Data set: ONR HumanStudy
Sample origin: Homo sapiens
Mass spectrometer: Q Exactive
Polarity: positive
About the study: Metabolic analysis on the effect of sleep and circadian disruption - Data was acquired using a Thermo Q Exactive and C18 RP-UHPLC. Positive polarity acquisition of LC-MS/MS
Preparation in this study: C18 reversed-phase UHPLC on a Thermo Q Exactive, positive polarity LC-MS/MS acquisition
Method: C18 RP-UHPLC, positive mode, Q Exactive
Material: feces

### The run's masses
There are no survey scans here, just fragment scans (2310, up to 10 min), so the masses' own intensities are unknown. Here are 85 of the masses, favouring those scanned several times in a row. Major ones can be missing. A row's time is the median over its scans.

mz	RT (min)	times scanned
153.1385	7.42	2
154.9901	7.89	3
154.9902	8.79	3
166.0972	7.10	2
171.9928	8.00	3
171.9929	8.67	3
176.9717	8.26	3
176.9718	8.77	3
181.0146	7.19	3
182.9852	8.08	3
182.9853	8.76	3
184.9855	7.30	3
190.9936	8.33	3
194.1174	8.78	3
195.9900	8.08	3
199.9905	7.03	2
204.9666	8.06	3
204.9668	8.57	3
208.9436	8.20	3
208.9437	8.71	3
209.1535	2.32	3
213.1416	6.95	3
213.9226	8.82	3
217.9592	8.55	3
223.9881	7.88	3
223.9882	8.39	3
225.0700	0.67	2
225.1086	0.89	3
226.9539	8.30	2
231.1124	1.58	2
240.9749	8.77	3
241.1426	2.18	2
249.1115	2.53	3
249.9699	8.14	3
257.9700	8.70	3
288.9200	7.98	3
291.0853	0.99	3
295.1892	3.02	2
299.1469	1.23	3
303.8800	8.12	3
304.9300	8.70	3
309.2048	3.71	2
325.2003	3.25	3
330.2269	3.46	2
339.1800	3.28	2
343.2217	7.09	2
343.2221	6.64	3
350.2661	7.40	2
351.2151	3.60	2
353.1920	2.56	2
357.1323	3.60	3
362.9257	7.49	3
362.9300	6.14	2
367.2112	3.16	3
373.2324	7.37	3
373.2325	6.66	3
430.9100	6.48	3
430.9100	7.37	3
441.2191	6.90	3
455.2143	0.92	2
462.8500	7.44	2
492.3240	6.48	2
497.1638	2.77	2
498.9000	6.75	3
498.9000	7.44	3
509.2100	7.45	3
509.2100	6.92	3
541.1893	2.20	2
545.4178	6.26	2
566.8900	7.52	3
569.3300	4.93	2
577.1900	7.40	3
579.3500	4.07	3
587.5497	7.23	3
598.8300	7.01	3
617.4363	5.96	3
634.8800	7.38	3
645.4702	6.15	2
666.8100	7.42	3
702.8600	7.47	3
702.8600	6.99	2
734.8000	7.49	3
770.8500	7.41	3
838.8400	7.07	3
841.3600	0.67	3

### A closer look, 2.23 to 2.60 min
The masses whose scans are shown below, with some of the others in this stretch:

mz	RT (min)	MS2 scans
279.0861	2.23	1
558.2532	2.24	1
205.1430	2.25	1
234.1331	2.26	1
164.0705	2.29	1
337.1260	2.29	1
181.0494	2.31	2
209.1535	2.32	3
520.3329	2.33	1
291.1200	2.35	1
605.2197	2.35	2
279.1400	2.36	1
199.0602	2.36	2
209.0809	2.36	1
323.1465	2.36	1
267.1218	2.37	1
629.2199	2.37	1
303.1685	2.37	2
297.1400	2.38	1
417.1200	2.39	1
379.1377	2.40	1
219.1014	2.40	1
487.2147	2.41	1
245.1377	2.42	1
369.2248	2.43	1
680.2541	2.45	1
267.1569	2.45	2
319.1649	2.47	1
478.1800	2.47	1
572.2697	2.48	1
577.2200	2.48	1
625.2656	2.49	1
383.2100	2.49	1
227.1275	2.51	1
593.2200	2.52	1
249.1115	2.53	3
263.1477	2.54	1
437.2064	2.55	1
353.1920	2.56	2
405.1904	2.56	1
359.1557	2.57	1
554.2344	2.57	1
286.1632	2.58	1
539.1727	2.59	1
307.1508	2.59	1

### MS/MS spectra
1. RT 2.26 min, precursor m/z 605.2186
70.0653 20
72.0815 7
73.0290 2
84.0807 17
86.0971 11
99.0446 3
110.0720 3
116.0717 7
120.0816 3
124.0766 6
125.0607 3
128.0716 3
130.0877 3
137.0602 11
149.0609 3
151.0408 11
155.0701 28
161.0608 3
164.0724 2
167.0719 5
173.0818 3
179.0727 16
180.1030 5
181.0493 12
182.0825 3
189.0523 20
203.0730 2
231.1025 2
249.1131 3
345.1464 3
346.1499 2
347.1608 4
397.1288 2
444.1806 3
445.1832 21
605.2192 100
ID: Small ions: 128.0716 C6H10NO2+, 125.0607 C7H9O2+, 124.0766 C7H10NO+, 120.0816 C8H10N+, 99.0446 C5H7O2+, 86.0971 C5H12N+, 84.0807 C5H10N+, 73.0290 C3H5O2+, 72.0815 C4H10N+, 70.0653 C4H8N+. Commonly read as 86.0971 (leucine or isoleucine immonium), 84.0807 (lysine or pipecolate immonium), 70.0653 (proline immonium), though other structures fit.

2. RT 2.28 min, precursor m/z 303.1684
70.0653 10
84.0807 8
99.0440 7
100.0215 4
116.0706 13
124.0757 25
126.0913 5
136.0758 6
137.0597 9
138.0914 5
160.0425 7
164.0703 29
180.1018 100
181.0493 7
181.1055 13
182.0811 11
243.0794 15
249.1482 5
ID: Ion formula probably C12H23N4O5+. This spectrum alone may not be enough to confirm it.
Assigned peaks: 70.0653 C4H8N+; 84.0807 C5H10N+; 99.0440 C5H7O2+; 116.0706 C5H10NO2+ (C7H13N3O3 lost); 124.0757 C7H10NO+ (C5H13N3O4 lost); 126.0913 C7H12NO+ (C5H11N3O4 lost); 136.0758 C8H10NO+ (C4H13N3O4 lost); 137.0597 C8H9O2+ (C4H14N4O3 lost); 138.0914 C8H12NO+ (C4H11N3O4 lost); 164.0703 C9H10NO2+; 180.1018 C10H14NO2+ (C2H9N3O3 lost); 181.0493 C9H9O4+; 182.0811 C9H12NO3+ (C3H11N3O2 lost)

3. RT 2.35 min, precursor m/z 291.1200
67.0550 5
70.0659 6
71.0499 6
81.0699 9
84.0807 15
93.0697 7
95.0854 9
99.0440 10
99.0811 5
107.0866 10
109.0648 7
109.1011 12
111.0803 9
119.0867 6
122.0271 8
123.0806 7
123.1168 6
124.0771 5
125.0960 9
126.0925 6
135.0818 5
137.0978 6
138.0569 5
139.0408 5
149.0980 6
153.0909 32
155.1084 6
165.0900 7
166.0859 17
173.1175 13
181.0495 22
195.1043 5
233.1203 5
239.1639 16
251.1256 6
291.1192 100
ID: Small ions: 123.1168 C9H15+, 109.1011 C8H13+, 107.0866 C8H11+, 99.0811 C6H11O+, 95.0854 C7H11+, 93.0697 C7H9+, 84.0807 C5H10N+, 81.0699 C6H9+, 71.0499 C4H7O+, 70.0659 C4H8N+, 67.0550 C5H7+. Commonly read as 84.0807 (lysine or pipecolate immonium), 70.0659 (proline immonium), though other structures fit.

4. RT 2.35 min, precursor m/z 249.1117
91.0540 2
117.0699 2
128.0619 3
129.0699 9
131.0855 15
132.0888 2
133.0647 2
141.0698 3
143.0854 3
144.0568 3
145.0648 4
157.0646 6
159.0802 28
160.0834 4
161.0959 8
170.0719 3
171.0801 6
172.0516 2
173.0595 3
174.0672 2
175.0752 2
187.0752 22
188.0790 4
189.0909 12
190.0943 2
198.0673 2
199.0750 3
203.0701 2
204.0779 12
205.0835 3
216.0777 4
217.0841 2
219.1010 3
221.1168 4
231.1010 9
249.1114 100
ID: Composition C14H17O4+; not identified further.
Assigned peaks: 91.0540 C7H7+ (C7H10O4 lost); 117.0699 C9H9+ (C5H8O4 lost); 129.0699 C10H9+ (C4H8O4 lost); 131.0855 C10H11+ (C4H6O4 lost); 133.0647 C9H9O+ (C5H8O3 lost); 141.0698 C11H9+ (C3H8O4 lost); 143.0854 C11H11+ (C3H6O4 lost); 144.0568 C10H8O+•; 145.0648 C10H9O+ (C4H8O3 lost); 157.0646 C11H9O+ (C3H8O3 lost); 159.0802 C11H11O+ (C3H6O3 lost); 161.0959 C11H13O+ (C3H4O3 lost); 170.0719 C12H10O+•; 171.0801 C12H11O+ (C2H6O3 lost); 173.0595 C11H9O2+ (C3H8O2 lost); 175.0752 C11H11O2+ (C3H6O2 lost); 187.0752 C12H11O2+ (C2H6O2 lost); 189.0909 C12H13O2+ (C2H4O2 lost); 199.0750 C13H11O2+; 203.0701 C12H11O3+ (C2H6O lost); 204.0779 C12H12O3+•; 216.0777 C13H12O3+•; 219.1010 C13H15O3+ (CH2O lost); 221.1168 C13H17O3+ (CO lost); 231.1010 C14H15O3+ (H2O lost); 249.1114 precursor

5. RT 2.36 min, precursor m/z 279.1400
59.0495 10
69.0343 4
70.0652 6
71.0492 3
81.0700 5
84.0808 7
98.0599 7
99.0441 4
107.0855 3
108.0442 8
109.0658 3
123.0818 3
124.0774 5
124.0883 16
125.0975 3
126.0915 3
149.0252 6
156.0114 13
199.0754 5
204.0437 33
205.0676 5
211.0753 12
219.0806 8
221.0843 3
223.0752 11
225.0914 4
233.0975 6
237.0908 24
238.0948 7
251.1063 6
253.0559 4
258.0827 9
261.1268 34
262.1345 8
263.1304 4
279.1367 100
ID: Losses from the precursor: C2H6O to 233.0975. Small ions: 109.0658 C7H9O+, 107.0855 C8H11+, 81.0700 C6H9+, 70.0652 C4H8N+, 69.0343 C4H5O+, 59.0495 C3H7O+. Commonly read as 70.0652 (proline immonium), though other structures fit.

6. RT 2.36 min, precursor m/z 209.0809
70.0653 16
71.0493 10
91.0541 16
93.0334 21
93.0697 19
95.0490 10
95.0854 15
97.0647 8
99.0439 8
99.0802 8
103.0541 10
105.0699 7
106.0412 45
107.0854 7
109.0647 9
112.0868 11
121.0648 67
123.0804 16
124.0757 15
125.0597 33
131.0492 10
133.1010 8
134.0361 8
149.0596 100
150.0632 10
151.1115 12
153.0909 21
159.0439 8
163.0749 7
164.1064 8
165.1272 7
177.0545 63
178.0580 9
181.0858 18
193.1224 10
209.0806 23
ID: The ion is best explained as C11H13O4+.
Assigned peaks: 71.0493 C4H7O+ (C7H6O3 lost); 91.0541 C7H7+ (C4H6O4 lost); 93.0334 C6H5O+ (C5H8O3 lost); 93.0697 C7H9+ (C4H4O4 lost); 95.0490 C6H7O+ (C5H6O3 lost); 95.0854 C7H11+ (C4H2O4 lost); 97.0647 C6H9O+ (C5H4O3 lost); 99.0439 C5H7O2+ (C6H6O2 lost); 103.0541 C8H7+ (C3H6O4 lost); 105.0699 C8H9+ (C3H4O4 lost); 106.0412 C7H6O+•; 107.0854 C8H11+ (C3H2O4 lost); 109.0647 C7H9O+ (C4H4O3 lost); 121.0648 C8H9O+ (C3H4O3 lost); 123.0804 C8H11O+ (C3H2O3 lost); 125.0597 C7H9O2+ (C4H4O2 lost); 131.0492 C9H7O+ (C2H6O3 lost); 149.0596 C9H9O2+ (C2H4O2 lost); 153.0909 C9H13O2+ (C2O2 lost); 159.0439 C10H7O2+; 163.0749 C10H11O2+ (CH2O2 lost); 177.0545 C10H9O3+ (CH4O lost); 181.0858 C10H13O3+ (CO lost); 209.0806 precursor

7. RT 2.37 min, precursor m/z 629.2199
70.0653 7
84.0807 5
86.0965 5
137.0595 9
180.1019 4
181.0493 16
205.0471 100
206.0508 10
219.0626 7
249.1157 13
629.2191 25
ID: Ion formula probably C30H38NaO13+.
Assigned peaks: 137.0595 C8H9O2+; 181.0493 C9H9O4+; 205.0471 C9H10NaO4+; 219.0626 C10H12NaO4+; 629.2191 precursor

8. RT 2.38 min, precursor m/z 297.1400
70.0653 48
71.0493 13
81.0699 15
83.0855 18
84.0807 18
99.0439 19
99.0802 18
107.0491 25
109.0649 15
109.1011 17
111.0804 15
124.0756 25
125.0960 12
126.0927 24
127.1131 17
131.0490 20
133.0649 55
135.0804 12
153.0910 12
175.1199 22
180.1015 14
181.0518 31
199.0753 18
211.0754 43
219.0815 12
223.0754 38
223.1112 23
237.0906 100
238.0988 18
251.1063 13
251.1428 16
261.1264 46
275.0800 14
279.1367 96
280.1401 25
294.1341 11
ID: Small ions: 109.1011 C8H13+, 84.0807 C5H10N+, 83.0855 C6H11+, 81.0699 C6H9+, 70.0653 C4H8N+. Commonly read as 84.0807 (lysine or pipecolate immonium), 70.0653 (proline immonium), though other structures fit.

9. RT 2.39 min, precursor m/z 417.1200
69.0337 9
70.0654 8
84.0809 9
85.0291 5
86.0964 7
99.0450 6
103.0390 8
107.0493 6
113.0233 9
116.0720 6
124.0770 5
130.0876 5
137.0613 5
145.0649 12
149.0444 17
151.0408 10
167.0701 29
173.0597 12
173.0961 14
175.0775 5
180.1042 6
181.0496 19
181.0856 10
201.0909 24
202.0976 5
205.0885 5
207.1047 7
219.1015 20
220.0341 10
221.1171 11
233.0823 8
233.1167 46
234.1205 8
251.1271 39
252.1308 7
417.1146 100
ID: Small ions: 113.0233 C5H5O3+, 103.0390 C4H7O3+, 99.0450 C5H7O2+, 86.0964 C5H12N+, 85.0291 C4H5O2+, 84.0809 C5H10N+, 70.0654 C4H8N+. Commonly read as 84.0809 (lysine or pipecolate immonium), 70.0654 (proline immonium), though other structures fit.

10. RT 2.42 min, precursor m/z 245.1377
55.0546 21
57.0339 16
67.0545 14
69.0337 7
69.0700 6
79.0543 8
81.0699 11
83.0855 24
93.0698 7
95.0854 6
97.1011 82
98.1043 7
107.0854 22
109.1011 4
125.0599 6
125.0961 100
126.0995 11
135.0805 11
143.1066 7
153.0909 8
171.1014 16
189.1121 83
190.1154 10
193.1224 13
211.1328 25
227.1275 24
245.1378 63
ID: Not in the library, but it fragments like MG 9:1;O2 offset by -18.0106 = -H2O. That gives C12H21O5+. The formula is firmer than the structure.
Assigned peaks: 55.0546 C4H7+ (C8H14O5 lost); 57.0339 C3H5O+ (C9H16O4 lost); 67.0545 C5H7+ (C7H14O5 lost); 69.0337 C4H5O+ (C8H16O4 lost); 69.0700 C5H9+ (C7H12O5 lost); 79.0543 C6H7+ (C6H14O5 lost); 81.0699 C6H9+ (C6H12O5 lost); 83.0855 C6H11+ (C6H10O5 lost); 93.0698 C7H9+ (C5H12O5 lost); 95.0854 C7H11+ (C5H10O5 lost); 97.1011 C7H13+ (C5H8O5 lost); 107.0854 C8H11+ (C4H10O5 lost); 109.1011 C8H13+ (C4H8O5 lost); 135.0805 C9H11O+; 143.1066 C8H15O2+ (C4H6O3 lost); 153.0909 C9H13O2+ (C3H8O3 lost); 171.1014 C9H15O3+ (C3H6O2 lost); 189.1121 C9H17O4+ (C3H4O lost); 227.1275 C12H19O4+ (H2O lost); 245.1378 precursor

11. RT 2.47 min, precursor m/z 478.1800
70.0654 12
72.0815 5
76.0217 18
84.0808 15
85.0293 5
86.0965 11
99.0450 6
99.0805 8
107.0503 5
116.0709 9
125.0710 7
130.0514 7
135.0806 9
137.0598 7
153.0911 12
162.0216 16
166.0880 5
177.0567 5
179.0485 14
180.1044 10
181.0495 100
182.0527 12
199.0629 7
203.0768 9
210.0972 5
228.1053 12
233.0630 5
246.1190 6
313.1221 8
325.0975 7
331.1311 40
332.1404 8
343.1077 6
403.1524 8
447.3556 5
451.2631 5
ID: Small ions: 116.0709 C5H10NO2+, 99.0450 C5H7O2+, 86.0965 C5H12N+, 84.0808 C5H10N+, 72.0815 C4H10N+, 70.0654 C4H8N+. Commonly read as 84.0808 (lysine or pipecolate immonium), though other structures fit.

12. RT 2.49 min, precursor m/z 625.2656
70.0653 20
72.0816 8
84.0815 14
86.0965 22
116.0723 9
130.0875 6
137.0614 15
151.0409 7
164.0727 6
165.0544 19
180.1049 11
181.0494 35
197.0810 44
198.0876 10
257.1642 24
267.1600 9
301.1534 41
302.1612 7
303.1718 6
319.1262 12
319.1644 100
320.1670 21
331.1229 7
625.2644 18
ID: Small ions: 86.0965 C5H12N+, 84.0815 C5H10N+, 72.0816 C4H10N+, 70.0653 C4H8N+. Commonly read as 86.0965 (leucine or isoleucine immonium), 70.0653 (proline immonium), though other structures fit.

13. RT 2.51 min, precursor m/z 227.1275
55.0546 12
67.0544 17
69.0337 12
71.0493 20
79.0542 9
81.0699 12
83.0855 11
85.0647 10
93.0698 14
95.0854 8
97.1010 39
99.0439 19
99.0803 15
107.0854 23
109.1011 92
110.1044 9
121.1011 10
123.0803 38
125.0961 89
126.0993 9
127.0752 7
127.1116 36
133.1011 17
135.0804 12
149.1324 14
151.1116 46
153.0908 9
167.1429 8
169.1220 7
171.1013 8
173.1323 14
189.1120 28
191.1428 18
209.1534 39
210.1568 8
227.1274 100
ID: Composition C12H19O4+; not identified further.
Assigned peaks: 55.0546 C4H7+ (C8H12O4 lost); 67.0544 C5H7+ (C7H12O4 lost); 69.0337 C4H5O+ (C8H14O3 lost); 71.0493 C4H7O+ (C8H12O3 lost); 79.0542 C6H7+ (C6H12O4 lost); 81.0699 C6H9+ (C6H10O4 lost); 83.0855 C6H11+ (C6H8O4 lost); 85.0647 C5H9O+ (C7H10O3 lost); 93.0698 C7H9+ (C5H10O4 lost); 95.0854 C7H11+ (C5H8O4 lost); 97.1010 C7H13+ (C5H6O4 lost); 99.0439 C5H7O2+ (C7H12O2 lost); 99.0803 C6H11O+ (C6H8O3 lost); 107.0854 C8H11+ (C4H8O4 lost); 109.1011 C8H13+ (C4H6O4 lost); 121.1011 C9H13+ (C3H6O4 lost); 123.0803 C8H11O+ (C4H8O3 lost); 127.0752 C7H11O2+ (C5H8O2 lost); 127.1116 C8H15O+ (C4H4O3 lost); 133.1011 C10H13+ (C2H6O4 lost); 135.0804 C9H11O+ (C3H8O3 lost); 149.1324 C11H17+ (CH2O4 lost); 151.1116 C10H15O+ (C2H4O3 lost); 153.0908 C9H13O2+ (C3H6O2 lost); 169.1220 C10H17O2+ (C2H2O2 lost); 171.1013 C9H15O3+ (C3H4O lost); 189.1120 C9H17O4+ (C3H2 lost); 227.1274 precursor

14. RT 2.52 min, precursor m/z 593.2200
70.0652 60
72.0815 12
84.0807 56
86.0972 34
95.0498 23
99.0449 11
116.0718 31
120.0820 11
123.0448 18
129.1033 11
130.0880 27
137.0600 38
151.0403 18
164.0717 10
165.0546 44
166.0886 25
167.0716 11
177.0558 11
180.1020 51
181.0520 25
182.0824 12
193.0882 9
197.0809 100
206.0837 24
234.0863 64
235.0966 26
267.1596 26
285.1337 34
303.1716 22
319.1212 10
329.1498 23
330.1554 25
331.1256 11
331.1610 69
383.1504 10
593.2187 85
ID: Small ions: 129.1033 C6H13N2O+, 123.0448 C7H7O2+, 99.0449 C5H7O2+, 95.0498 C6H7O+, 86.0972 C5H12N+, 84.0807 C5H10N+, 72.0815 C4H10N+, 70.0652 C4H8N+. Commonly read as 86.0972 (leucine or isoleucine immonium), 84.0807 (lysine or pipecolate immonium), 70.0652 (proline immonium), though other structures fit.

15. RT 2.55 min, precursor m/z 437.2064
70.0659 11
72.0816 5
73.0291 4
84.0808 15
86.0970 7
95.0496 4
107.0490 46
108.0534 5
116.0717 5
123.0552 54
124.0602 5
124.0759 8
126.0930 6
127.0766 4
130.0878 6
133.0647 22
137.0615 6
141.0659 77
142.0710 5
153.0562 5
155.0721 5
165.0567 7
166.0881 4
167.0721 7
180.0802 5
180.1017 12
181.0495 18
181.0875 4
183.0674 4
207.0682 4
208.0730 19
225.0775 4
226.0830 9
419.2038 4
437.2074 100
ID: Ion formula probably C25H29N2O5+.
Assigned peaks: 70.0659 C4H8N+; 72.0816 C4H10N+; 73.0291 C3H5O2+; 84.0808 C5H10N+; 86.0970 C5H12N+; 95.0496 C6H7O+; 107.0490 C7H7O+; 123.0552 C6H7N2O+; 124.0759 C7H10NO+; 133.0647 C9H9O+; 141.0659 C6H9N2O2+; 180.0802 C13H10N+; 180.1017 C10H14NO2+; 181.0495 C9H9O4+; 208.0730 C11H12O4+•; 226.0830 C11H14O5+•; 437.2074 precursor

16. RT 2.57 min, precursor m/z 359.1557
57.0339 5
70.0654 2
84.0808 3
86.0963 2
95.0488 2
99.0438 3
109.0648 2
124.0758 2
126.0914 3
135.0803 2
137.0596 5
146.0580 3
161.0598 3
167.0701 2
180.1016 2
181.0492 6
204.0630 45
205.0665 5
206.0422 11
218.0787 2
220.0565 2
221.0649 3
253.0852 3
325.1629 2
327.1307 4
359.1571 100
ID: Small ions: 84.0808 C5H10N+, 57.0339 C3H5O+.

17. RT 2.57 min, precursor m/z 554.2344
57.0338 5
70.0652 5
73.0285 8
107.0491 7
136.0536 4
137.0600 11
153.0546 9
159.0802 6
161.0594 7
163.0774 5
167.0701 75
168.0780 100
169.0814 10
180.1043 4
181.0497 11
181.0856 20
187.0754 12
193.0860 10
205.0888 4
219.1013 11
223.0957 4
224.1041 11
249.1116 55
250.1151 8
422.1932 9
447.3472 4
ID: Small ions: 73.0285 C3H5O2+, 57.0338 C3H5O+.

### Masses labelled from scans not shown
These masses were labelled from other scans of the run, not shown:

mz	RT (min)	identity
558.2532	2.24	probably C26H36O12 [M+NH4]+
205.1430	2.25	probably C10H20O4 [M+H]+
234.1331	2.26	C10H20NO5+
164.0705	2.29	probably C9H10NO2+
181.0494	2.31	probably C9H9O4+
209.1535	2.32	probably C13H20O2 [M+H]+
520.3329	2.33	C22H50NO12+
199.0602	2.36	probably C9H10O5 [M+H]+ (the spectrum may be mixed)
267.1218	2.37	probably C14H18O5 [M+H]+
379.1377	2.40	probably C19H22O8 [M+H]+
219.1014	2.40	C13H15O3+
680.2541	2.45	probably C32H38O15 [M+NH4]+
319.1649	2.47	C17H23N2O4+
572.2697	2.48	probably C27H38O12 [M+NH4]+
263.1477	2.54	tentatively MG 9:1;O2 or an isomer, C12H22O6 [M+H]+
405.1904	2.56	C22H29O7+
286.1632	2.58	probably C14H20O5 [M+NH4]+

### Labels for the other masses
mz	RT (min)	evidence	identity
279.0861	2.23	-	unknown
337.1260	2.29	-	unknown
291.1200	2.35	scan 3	unknown
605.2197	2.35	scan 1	unknown
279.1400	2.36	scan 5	unknown
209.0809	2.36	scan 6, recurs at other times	C11H13O4+ (perhaps background, or a peak's tail)
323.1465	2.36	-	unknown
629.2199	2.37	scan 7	tentatively C30H38NaO13+
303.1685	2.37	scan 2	tentatively C12H23N4O5+
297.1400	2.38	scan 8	unknown
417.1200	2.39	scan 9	unknown
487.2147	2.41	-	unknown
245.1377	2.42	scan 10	C12H21O5+
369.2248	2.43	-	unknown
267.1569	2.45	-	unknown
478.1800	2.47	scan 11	unknown
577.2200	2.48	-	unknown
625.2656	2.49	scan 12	unknown
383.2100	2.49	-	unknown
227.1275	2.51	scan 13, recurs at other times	C12H19O4+ (perhaps background, or a peak's tail)
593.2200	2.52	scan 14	unknown
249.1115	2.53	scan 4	C14H17O4+
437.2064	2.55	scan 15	tentatively C25H29N2O5+
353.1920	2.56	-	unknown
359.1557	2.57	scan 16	unknown
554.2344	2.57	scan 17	unknown
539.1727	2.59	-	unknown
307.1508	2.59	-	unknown